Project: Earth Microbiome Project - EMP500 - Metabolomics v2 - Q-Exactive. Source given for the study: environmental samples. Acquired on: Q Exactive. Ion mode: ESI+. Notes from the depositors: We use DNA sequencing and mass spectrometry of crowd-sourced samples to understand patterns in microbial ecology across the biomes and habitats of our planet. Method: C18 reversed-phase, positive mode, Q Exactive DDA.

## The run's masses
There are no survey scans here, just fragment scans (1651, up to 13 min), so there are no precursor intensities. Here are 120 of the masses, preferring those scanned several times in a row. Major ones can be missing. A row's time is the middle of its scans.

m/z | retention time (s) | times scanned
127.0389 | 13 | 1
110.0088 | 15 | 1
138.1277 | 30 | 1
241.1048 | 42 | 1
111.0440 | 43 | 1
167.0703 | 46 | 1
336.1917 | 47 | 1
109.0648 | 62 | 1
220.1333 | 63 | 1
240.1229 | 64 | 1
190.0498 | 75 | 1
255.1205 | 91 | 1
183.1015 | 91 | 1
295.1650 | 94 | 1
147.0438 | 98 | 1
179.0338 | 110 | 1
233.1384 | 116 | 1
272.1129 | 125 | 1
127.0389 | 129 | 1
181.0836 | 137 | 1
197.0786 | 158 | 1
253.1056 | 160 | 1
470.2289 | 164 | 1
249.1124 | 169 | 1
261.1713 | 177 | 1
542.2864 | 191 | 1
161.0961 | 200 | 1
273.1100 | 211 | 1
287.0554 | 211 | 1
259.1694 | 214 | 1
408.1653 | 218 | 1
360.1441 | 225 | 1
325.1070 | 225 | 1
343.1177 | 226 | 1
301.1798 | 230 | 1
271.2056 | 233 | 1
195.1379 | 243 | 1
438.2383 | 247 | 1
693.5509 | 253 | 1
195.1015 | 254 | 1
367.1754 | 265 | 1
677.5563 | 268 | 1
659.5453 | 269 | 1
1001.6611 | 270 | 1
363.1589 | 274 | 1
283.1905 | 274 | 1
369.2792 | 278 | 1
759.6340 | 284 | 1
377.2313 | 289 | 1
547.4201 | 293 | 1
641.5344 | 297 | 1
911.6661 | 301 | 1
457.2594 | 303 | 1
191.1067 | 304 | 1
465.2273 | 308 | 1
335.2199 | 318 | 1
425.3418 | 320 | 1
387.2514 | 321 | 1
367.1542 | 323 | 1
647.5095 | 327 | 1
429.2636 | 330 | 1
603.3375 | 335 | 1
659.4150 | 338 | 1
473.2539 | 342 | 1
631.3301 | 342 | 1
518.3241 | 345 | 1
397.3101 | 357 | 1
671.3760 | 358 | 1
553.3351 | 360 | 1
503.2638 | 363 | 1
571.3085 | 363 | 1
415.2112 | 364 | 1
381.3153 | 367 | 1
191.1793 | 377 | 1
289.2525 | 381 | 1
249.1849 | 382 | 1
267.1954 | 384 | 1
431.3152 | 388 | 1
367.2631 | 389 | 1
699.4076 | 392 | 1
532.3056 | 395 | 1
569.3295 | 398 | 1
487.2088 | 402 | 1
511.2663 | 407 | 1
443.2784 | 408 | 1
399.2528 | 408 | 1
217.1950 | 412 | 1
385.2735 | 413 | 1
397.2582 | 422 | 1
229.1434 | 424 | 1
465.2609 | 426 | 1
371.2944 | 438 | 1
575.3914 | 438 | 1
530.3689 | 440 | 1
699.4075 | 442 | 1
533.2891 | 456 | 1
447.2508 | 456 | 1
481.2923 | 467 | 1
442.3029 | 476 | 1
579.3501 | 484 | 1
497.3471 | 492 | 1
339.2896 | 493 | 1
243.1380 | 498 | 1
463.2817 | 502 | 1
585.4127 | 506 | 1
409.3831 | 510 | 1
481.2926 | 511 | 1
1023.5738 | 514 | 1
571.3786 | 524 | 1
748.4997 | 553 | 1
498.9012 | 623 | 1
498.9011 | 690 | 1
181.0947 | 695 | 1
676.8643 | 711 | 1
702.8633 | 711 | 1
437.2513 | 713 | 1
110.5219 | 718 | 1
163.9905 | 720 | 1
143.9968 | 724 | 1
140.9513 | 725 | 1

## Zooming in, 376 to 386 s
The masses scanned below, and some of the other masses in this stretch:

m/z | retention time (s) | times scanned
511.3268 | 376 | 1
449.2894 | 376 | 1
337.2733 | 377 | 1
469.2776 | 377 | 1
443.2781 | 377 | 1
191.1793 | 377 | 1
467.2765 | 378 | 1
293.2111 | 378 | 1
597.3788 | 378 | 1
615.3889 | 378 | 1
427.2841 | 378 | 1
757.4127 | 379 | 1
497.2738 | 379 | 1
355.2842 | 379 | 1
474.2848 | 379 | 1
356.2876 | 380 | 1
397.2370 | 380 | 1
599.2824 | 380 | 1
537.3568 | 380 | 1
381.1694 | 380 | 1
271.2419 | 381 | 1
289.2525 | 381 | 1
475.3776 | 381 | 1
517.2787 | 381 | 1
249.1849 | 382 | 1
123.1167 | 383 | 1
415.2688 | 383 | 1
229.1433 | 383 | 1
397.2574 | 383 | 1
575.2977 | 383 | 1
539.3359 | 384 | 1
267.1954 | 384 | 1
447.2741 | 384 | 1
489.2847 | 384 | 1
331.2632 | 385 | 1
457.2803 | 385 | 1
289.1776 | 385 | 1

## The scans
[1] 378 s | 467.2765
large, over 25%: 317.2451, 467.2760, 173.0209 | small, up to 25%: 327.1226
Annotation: Best ion formula, uncertain: C22H44O8P+. Another ion of the same compound would help confirm this.

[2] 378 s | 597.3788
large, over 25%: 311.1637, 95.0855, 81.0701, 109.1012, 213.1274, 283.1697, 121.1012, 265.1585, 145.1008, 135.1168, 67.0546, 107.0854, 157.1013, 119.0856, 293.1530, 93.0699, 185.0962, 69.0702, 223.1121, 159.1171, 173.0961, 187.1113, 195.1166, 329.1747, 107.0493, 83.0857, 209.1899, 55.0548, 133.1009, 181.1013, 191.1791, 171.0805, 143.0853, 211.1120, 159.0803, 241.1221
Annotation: Best ion formula, uncertain: C36H53O7+.
Assigned peaks:
55.0548: C4H7+
67.0546: C5H7+
69.0702: C5H9+
81.0701: C6H9+
83.0857: C6H11+
93.0699: C7H9+
95.0855: C7H11+
107.0493: C7H7O+
107.0854: C8H11+
109.1012: C8H13+
119.0856: C9H11+
143.0853: C11H11+
157.1013: C12H13+
159.0803: C11H11O+
171.0805: C12H11O+
173.0961: C12H13O+
181.1013: C14H13+
185.0962: C13H13O+
187.1113: C13H15O+
191.1791: C14H23+
195.1166: C15H15+
209.1899: C14H25O+
211.1120: C15H15O+
213.1274: C15H17O+
223.1121: C16H15O+
241.1221: C16H17O2+
265.1585: C19H21O+
283.1697: C19H23O2+
293.1530: C20H21O2+
311.1637: C20H23O3+
329.1747: C20H25O4+

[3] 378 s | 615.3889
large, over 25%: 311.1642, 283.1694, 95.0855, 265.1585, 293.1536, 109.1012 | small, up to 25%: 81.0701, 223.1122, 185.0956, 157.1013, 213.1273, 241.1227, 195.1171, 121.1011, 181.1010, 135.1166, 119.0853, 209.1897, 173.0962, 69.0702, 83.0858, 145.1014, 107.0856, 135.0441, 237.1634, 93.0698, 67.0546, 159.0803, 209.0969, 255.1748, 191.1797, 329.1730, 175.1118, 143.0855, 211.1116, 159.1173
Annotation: Best ion formula, uncertain: C36H55O8+.
Assigned peaks:
67.0546: C5H7+
69.0702: C5H9+
81.0701: C6H9+
83.0858: C6H11+
93.0698: C7H9+
95.0855: C7H11+
107.0856: C8H11+
109.1012: C8H13+
119.0853: C9H11+
135.0441: C8H7O2+
143.0855: C11H11+
157.1013: C12H13+
159.0803: C11H11O+
173.0962: C12H13O+
175.1118: C12H15O+
181.1010: C14H13+
185.0956: C13H13O+
191.1797: C14H23+
195.1171: C15H15+
209.0969: C15H13O+
209.1897: C14H25O+
211.1116: C15H15O+
213.1273: C15H17O+
223.1122: C16H15O+
237.1634: C18H21+
241.1227: C16H17O2+
255.1748: C18H23O+
265.1585: C19H21O+
283.1694: C19H23O2+
293.1536: C20H21O2+
311.1642: C20H23O3+
Structure candidates for C36H54O8 [M+H]+, most likely first:
CC1=CCC2CC(CC3(CC(O)C(C)C(C(C)=CC(C)C)O3)O2)OC(=O)C2C=C(C)C(O)C(O)C2(O)C(C)=CC=CC(C)C1 7%
CC1=CCC2CC(CC3(CC(O)C(C)C(C(C)=CC(C)C)O3)O2)OC(=O)C2CC(C)C(O)C3OCC(=CC=CC(C)C1)C23O 5%
not listed 88%

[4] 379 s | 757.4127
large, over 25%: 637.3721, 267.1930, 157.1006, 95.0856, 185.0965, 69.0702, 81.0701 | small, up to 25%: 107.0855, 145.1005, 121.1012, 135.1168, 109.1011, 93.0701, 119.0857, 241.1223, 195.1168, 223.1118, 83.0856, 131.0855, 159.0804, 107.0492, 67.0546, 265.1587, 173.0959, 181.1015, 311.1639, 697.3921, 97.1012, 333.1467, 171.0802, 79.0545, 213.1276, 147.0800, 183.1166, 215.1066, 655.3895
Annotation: Losses from the precursor: C2H4O2 to 697.3921. Fragments with one fitting formula: 147.0800 C10H11O+, 131.0855 C10H11+, 119.0857 C9H11+, 109.1011 C8H13+, 107.0855 C8H11+, 107.0492 C7H7O+, 97.1012 C7H13+, 95.0856 C7H11+, 93.0701 C7H9+, 83.0856 C6H11+, 81.0701 C6H9+, 79.0545 C6H7+, 69.0702 C5H9+, 67.0546 C5H7+. Formula: undetermined. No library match.

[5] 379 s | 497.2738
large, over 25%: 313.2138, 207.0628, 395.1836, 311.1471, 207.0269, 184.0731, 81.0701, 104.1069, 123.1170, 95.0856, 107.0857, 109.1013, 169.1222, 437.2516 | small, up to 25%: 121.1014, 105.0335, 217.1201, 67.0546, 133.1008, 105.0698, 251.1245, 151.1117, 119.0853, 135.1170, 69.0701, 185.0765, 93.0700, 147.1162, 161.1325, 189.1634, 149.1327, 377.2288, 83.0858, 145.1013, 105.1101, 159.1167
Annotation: Losses from the precursor: C2H4O2 to 437.2516. Fragments with one fitting formula: 169.1222 C10H17O2+, 161.1325 C12H17+, 151.1117 C10H15O+, 149.1327 C11H17+, 123.1170 C9H15+, 119.0853 C9H11+, 109.1013 C8H13+, 107.0857 C8H11+, 105.0698 C8H9+, 104.1069 C5H14NO+, 95.0856 C7H11+, 93.0700 C7H9+, 83.0858 C6H11+, 81.0701 C6H9+, 69.0701 C5H9+, 67.0546 C5H7+. Often a marker: 104.1069 (choline); isomers are possible. Formula: undetermined. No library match.

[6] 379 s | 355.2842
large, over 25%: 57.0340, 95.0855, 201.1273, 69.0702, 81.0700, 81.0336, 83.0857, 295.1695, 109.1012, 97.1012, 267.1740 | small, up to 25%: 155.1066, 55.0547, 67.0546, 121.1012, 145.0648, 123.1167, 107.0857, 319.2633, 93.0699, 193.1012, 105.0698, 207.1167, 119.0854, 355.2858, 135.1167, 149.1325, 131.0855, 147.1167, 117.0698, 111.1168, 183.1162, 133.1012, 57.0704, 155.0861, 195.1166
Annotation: The ion is C21H39O4+.
Assigned peaks:
55.0547: C4H7+
57.0340: C3H5O+
57.0704: C4H9+
67.0546: C5H7+
69.0702: C5H9+
81.0336: C5H5O+
81.0700: C6H9+
83.0857: C6H11+
93.0699: C7H9+
95.0855: C7H11+
97.1012: C7H13+
105.0698: C8H9+
107.0857: C8H11+
109.1012: C8H13+
111.1168: C8H15+
117.0698: C9H9+
119.0854: C9H11+
123.1167: C9H15+
131.0855: C10H11+
145.0648: C10H9O+
147.1167: C11H15+
149.1325: C11H17+
155.0861: C12H11+
155.1066: C9H15O2+
183.1162: C14H15+
319.2633: C21H35O2+ (loss of 2 H2O)
355.2858: precursor

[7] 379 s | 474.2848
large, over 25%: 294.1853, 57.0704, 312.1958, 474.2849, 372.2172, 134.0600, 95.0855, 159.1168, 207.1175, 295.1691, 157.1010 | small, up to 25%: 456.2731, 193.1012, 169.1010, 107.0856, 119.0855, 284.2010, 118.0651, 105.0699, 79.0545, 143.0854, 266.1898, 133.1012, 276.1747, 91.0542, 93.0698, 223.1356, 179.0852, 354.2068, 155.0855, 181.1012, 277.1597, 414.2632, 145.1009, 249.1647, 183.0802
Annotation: The ion is C27H40NO6+.
Assigned peaks:
57.0704: C4H9+
79.0545: C6H7+
91.0542: C7H7+
93.0698: C7H9+
95.0855: C7H11+
105.0699: C8H9+
107.0856: C8H11+
118.0651: C8H8N+
119.0855: C9H11+
134.0600: C8H8NO+
143.0854: C11H11+
155.0855: C12H11+
157.1010: C12H13+
169.1010: C13H13+
179.0852: C14H11+
181.1012: C14H13+
183.0802: C13H11O+
193.1012: C15H13+
207.1175: C16H15+
223.1356: C16H17N+•
249.1647: C19H21+
266.1898: C19H24N+
284.2010: C19H26NO+
294.1853: C20H24NO+
295.1691: C20H23O2+
312.1958: C20H26NO2+
354.2068: C22H28NO3+
372.2172: C22H30NO4+
414.2632: C25H36NO4+ (loss of C2H4O2)
456.2731: C27H38NO5+ (loss of H2O)
474.2849: precursor

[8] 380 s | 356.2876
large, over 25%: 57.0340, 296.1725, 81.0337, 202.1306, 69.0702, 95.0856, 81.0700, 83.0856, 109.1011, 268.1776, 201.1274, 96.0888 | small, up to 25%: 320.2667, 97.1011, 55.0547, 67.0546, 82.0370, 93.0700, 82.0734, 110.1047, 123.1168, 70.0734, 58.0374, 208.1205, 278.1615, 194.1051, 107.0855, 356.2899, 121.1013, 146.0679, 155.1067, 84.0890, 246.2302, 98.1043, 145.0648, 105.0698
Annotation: The ion is C21H39O4+. What was isolated is the M+1 isotope of that ion.

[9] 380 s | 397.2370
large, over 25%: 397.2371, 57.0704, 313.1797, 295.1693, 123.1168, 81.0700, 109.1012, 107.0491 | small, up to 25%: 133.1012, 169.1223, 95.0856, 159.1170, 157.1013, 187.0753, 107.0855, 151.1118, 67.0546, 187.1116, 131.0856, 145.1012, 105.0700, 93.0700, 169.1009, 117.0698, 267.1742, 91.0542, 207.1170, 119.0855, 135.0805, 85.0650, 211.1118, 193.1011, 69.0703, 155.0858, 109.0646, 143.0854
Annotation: Best ion formula, uncertain: C25H33O4+.
Assigned peaks:
57.0704: C4H9+
67.0546: C5H7+
69.0703: C5H9+
81.0700: C6H9+
85.0650: C5H9O+
91.0542: C7H7+
93.0700: C7H9+
95.0856: C7H11+
105.0700: C8H9+
107.0491: C7H7O+
107.0855: C8H11+
109.0646: C7H9O+
109.1012: C8H13+
117.0698: C9H9+
119.0855: C9H11+
123.1168: C9H15+
131.0856: C10H11+
135.0805: C9H11O+
143.0854: C11H11+
151.1118: C10H15O+
155.0858: C12H11+
157.1013: C12H13+
169.1009: C13H13+
169.1223: C10H17O2+
187.0753: C12H11O2+
187.1116: C13H15O+
193.1011: C15H13+
207.1170: C16H15+
211.1118: C15H15O+
267.1742: C19H23O+
295.1693: C20H23O2+
313.1797: C20H25O3+ (loss of C5H8O)
397.2371: precursor

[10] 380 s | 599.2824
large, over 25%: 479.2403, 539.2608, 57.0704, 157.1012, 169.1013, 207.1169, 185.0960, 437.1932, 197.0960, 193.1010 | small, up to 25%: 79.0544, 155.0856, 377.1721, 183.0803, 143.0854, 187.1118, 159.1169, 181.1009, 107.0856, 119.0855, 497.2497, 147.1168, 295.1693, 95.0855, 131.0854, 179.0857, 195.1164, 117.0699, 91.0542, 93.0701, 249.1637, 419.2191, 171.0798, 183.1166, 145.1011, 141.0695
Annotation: Likely formula C31H44O10 ([M+Na]+, ion C31H44NaO10+). Likely class: Prenol lipids.
Assigned peaks:
57.0704: C4H9+
79.0544: C6H7+
91.0542: C7H7+
93.0701: C7H9+
95.0855: C7H11+
107.0856: C8H11+
117.0699: C9H9+
119.0855: C9H11+
131.0854: C10H11+
141.0695: C11H9+
143.0854: C11H11+
147.1168: C11H15+
155.0856: C12H11+
157.1012: C12H13+
169.1013: C13H13+
171.0798: C12H11O+
179.0857: C14H11+
181.1009: C14H13+
183.0803: C13H11O+
183.1166: C14H15+
185.0960: C13H13O+
187.1118: C13H15O+
193.1010: C15H13+
195.1164: C15H15+
197.0960: C14H13O+
207.1169: C16H15+
249.1637: C19H21+
295.1693: C20H23O2+
377.1721: C22H26NaO4+
419.2191: C25H32NaO4+
437.1932: C24H30NaO6+
479.2403: C27H36NaO6+
497.2497: C27H38NaO7+
539.2608: C29H40NaO8+ (loss of C2H4O2)

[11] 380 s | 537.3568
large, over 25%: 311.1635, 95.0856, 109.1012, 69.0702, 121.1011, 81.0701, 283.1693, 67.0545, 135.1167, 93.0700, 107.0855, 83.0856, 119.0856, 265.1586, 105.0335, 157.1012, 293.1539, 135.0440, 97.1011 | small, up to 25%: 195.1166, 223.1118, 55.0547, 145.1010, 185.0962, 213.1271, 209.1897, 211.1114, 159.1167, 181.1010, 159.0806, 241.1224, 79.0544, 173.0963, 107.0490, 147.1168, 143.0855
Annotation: Tentative formulas, best first: C34H49O5+ 0.72. If C34H49O5+: peaks explained: 311.1635 C20H23O3+, 293.1539 C20H21O2+, 283.1693 C19H23O2+, 265.1586 C19H21O+, 241.1224 C16H17O2+, 223.1118 C16H15O+, 213.1271 C15H17O+, 211.1114 C15H15O+, 209.1897 C14H25O+, 195.1166 C15H15+, 185.0962 C13H13O+, 181.1010 C14H13+, 173.0963 C12H13O+, 159.0806 C11H11O+, 157.1012 C12H13+, 147.1168 C11H15+, 143.0855 C11H11+, 135.0440 C8H7O2+, 119.0856 C9H11+, 109.1012 C8H13+, 107.0855 C8H11+, 107.0490 C7H7O+, 105.0335 C7H5O+, 97.1011 C7H13+, 95.0856 C7H11+, 93.0700 C7H9+, 83.0856 C6H11+, 81.0701 C6H9+, 79.0544 C6H7+, 69.0702 C5H9+, 67.0545 C5H7+, 55.0547 C4H7+. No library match. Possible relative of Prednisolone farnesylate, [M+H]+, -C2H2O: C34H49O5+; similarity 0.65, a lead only.

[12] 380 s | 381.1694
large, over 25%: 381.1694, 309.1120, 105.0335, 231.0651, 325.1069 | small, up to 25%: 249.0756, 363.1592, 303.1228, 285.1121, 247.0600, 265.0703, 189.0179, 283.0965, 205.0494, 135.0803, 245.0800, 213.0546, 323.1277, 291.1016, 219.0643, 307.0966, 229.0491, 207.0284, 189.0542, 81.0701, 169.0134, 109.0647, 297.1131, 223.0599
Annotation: The ion is C23H25O5+.
Assigned peaks:
105.0335: C7H5O+
135.0803: C9H11O+
189.0542: C11H9O3+
205.0494: C11H9O4+
207.0284: C10H7O5+
213.0546: C13H9O3+
219.0643: C12H11O4+
229.0491: C13H9O4+
231.0651: C13H11O4+
245.0800: C14H13O4+
247.0600: C13H11O5+
249.0756: C13H13O5+
283.0965: C17H15O4+ (loss of C6H10O)
285.1121: C17H17O4+ (loss of C6H8O)
291.1016: C19H15O3+ (loss of C4H10O2)
303.1228: C17H19O5+ (loss of C6H6)
307.0966: C19H15O4+ (loss of C4H10O)
309.1120: C19H17O4+ (loss of C4H8O)
323.1277: C20H19O4+ (loss of C3H6O)
325.1069: C19H17O5+ (loss of C4H8)
363.1592: C23H23O4+ (loss of H2O)
381.1694: precursor

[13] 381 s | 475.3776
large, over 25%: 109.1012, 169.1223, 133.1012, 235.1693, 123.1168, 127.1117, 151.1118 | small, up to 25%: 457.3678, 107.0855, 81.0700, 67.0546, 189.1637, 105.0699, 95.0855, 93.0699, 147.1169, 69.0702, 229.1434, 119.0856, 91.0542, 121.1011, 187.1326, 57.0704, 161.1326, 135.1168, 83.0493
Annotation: The ion is C30H51O4+.
Assigned peaks:
67.0546: C5H7+
69.0702: C5H9+
81.0700: C6H9+
91.0542: C7H7+
93.0699: C7H9+
95.0855: C7H11+
105.0699: C8H9+
107.0855: C8H11+
109.1012: C8H13+
119.0856: C9H11+
123.1168: C9H15+
127.1117: C8H15O+
147.1169: C11H15+
151.1118: C10H15O+
169.1223: C10H17O2+
187.1326: C10H19O3+
189.1637: C14H21+
229.1434: C12H21O4+
235.1693: C15H23O2+
457.3678: C30H49O3+ (loss of H2O)

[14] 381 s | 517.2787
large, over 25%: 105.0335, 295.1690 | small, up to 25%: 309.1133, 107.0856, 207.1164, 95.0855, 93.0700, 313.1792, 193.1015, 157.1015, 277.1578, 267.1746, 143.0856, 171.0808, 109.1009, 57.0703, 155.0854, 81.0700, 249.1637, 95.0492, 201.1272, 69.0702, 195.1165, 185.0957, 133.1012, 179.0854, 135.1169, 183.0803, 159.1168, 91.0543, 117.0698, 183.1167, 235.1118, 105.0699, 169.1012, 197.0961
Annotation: Tentative formulas, best first: C29H41O8+ 0.53. Top candidate: [M+H]+ of C29H40O8. If C29H41O8+: assigned ions: 313.1792 C20H25O3+, 295.1690 C20H23O2+, 277.1578 C20H21O+, 267.1746 C19H23O+, 249.1637 C19H21+, 235.1118 C17H15O+, 207.1164 C16H15+, 201.1272 C14H17O+, 197.0961 C14H13O+, 195.1165 C15H15+, 193.1015 C15H13+, 185.0957 C13H13O+, 183.1167 C14H15+, 183.0803 C13H11O+, 179.0854 C14H11+, 171.0808 C12H11O+, 169.1012 C13H13+, 157.1015 C12H13+, 155.0854 C12H11+, 143.0856 C11H11+, 117.0698 C9H9+, 109.1009 C8H13+, 107.0856 C8H11+, 105.0699 C8H9+, 105.0335 C7H5O+, 95.0855 C7H11+, 95.0492 C6H7O+, 93.0700 C7H9+, 91.0543 C7H7+, 81.0700 C6H9+, 69.0702 C5H9+, 57.0703 C4H9+. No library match.

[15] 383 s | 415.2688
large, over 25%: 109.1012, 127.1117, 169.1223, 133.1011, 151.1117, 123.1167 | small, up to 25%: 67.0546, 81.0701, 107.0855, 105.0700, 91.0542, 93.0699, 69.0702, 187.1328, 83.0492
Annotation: Likely formula C22H38O7 ([M+H]+, ion C22H39O7+).
Assigned peaks:
67.0546: C5H7+
69.0702: C5H9+
81.0701: C6H9+
91.0542: C7H7+
93.0699: C7H9+
105.0700: C8H9+
107.0855: C8H11+
109.1012: C8H13+
123.1167: C9H15+
127.1117: C8H15O+
151.1117: C10H15O+
169.1223: C10H17O2+
187.1328: C10H19O3+
Structure candidates for C22H38O7 [M+H]+, most likely first:
CCCCCC1CC(O)CC(=O)OC(CCCCC)CC(OC(C)=O)CC(=O)O1 (in silico) 16%
not listed 84%

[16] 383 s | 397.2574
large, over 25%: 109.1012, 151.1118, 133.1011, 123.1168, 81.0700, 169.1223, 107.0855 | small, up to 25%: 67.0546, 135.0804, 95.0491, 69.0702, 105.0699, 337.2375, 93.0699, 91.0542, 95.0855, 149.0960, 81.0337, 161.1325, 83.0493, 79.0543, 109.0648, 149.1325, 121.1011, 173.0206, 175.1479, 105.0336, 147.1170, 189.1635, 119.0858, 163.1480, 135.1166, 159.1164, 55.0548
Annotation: Comes out with scan 15, and together they fit one molecule, C22H38O7, as [M+H]+ there and [M+H-H2O]+ here. That would make the ion C22H37O6+.
Assigned peaks:
67.0546: C5H7+
69.0702: C5H9+
79.0543: C6H7+
81.0337: C5H5O+
81.0700: C6H9+
83.0493: C5H7O+
91.0542: C7H7+
93.0699: C7H9+
95.0491: C6H7O+
95.0855: C7H11+
105.0336: C7H5O+
105.0699: C8H9+
107.0855: C8H11+
109.0648: C7H9O+
109.1012: C8H13+
123.1168: C9H15+
135.0804: C9H11O+
147.1170: C11H15+
149.0960: C10H13O+
149.1325: C11H17+
151.1118: C10H15O+
161.1325: C12H17+
169.1223: C10H17O2+
175.1479: C13H19+
337.2375: C20H33O4+ (loss of C2H4O2)

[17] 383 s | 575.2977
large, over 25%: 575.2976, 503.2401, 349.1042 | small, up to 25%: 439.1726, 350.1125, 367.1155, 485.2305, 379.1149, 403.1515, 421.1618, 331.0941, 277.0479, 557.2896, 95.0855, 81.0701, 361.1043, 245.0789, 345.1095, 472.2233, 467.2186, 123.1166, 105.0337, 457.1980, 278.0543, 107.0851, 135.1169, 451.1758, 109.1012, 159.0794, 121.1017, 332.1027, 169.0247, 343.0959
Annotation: Likely formula C33H44O7 ([M+Na]+, ion C33H44NaO7+).
Assigned peaks:
81.0701: C6H9+
95.0855: C7H11+
105.0337: C7H5O+
123.1166: C9H15+
245.0789: C12H14NaO4+
277.0479: C15H10NaO4+
331.0941: C19H16NaO4+
345.1095: C20H18NaO4+
349.1042: C19H18NaO5+
350.1125: C19H19NaO5+•
361.1043: C20H18NaO5+
367.1155: C19H20NaO6+
379.1149: C20H20NaO6+
403.1515: C23H24NaO5+
421.1618: C23H26NaO6+
439.1726: C23H28NaO7+
457.1980: C27H30NaO5+
485.2305: C29H34NaO5+ (loss of C4H10O2)
503.2401: C29H36NaO6+ (loss of C4H8O)
575.2976: precursor

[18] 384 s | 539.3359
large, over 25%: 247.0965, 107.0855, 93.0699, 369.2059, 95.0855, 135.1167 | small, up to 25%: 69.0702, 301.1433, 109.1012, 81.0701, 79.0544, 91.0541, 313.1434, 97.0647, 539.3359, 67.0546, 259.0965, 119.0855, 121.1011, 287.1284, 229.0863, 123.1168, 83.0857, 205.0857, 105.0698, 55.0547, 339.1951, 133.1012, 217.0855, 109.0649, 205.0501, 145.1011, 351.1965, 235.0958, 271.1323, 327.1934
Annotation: Tentative formulas, best first: C33H47O6+ 0.52; C25H51N2O8S+ 0.22. If C33H47O6+: assigned ions: 369.2059 C23H29O4+, 339.1951 C22H27O3+, 313.1434 C19H21O4+, 301.1433 C18H21O4+, 287.1284 C17H19O4+, 259.0965 C15H15O4+, 247.0965 C14H15O4+, 229.0863 C14H13O3+, 217.0855 C13H13O3+, 205.0857 C12H13O3+, 123.1168 C9H15+, 119.0855 C9H11+, 109.1012 C8H13+, 109.0649 C7H9O+, 107.0855 C8H11+, 105.0698 C8H9+, 97.0647 C6H9O+, 95.0855 C7H11+, 93.0699 C7H9+, 91.0541 C7H7+, 83.0857 C6H11+, 81.0701 C6H9+, 79.0544 C6H7+, 69.0702 C5H9+, 67.0546 C5H7+, 55.0547 C4H7+. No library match. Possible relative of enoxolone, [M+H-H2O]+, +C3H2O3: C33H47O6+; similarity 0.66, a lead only.

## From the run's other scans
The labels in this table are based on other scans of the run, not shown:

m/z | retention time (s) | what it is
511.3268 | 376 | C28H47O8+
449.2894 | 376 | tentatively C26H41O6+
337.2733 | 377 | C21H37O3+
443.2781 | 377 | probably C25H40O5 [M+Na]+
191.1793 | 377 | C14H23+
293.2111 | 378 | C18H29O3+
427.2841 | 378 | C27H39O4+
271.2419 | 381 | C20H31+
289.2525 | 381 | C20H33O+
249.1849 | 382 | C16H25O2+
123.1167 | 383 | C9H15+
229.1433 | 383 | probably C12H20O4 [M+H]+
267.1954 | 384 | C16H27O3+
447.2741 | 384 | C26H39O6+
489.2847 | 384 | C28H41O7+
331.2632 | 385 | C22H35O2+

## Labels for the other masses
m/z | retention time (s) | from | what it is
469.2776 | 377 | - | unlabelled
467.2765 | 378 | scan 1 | tentatively C22H44O8P+
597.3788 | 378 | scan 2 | tentatively C36H53O7+
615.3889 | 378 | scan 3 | tentatively C36H55O8+
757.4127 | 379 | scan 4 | unlabelled
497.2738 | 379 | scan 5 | unlabelled
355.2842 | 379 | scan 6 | C21H39O4+
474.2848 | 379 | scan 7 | C27H40NO6+
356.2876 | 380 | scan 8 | perhaps an isotope peak of C21H39O4+
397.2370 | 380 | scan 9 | tentatively C25H33O4+
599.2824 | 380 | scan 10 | probably C31H44O10 [M+Na]+
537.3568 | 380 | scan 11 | unlabelled
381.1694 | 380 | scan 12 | C23H25O5+
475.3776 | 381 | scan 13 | C30H51O4+
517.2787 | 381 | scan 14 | unlabelled
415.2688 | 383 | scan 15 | probably C22H38O7 [M+H]+
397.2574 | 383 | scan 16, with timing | probably [M+H-H2O]+ of the molecule that gives 415.2688 (C22H38O7)
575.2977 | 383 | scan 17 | probably C33H44O7 [M+Na]+
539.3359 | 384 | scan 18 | unlabelled
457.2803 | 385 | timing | probably [2M+H]+ of the molecule that gives 229.1433 (C12H20O4)
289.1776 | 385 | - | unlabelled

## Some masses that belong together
- At 383 s, 2 masses probably come from one molecule, C22H38O7: 415.2688 [M+H]+ and 397.2574 [M+H-H2O]+.
- At 383 s, 2 masses probably come from one molecule, C12H20O4: 229.1433 [M+H]+ and 457.2803 [2M+H]+.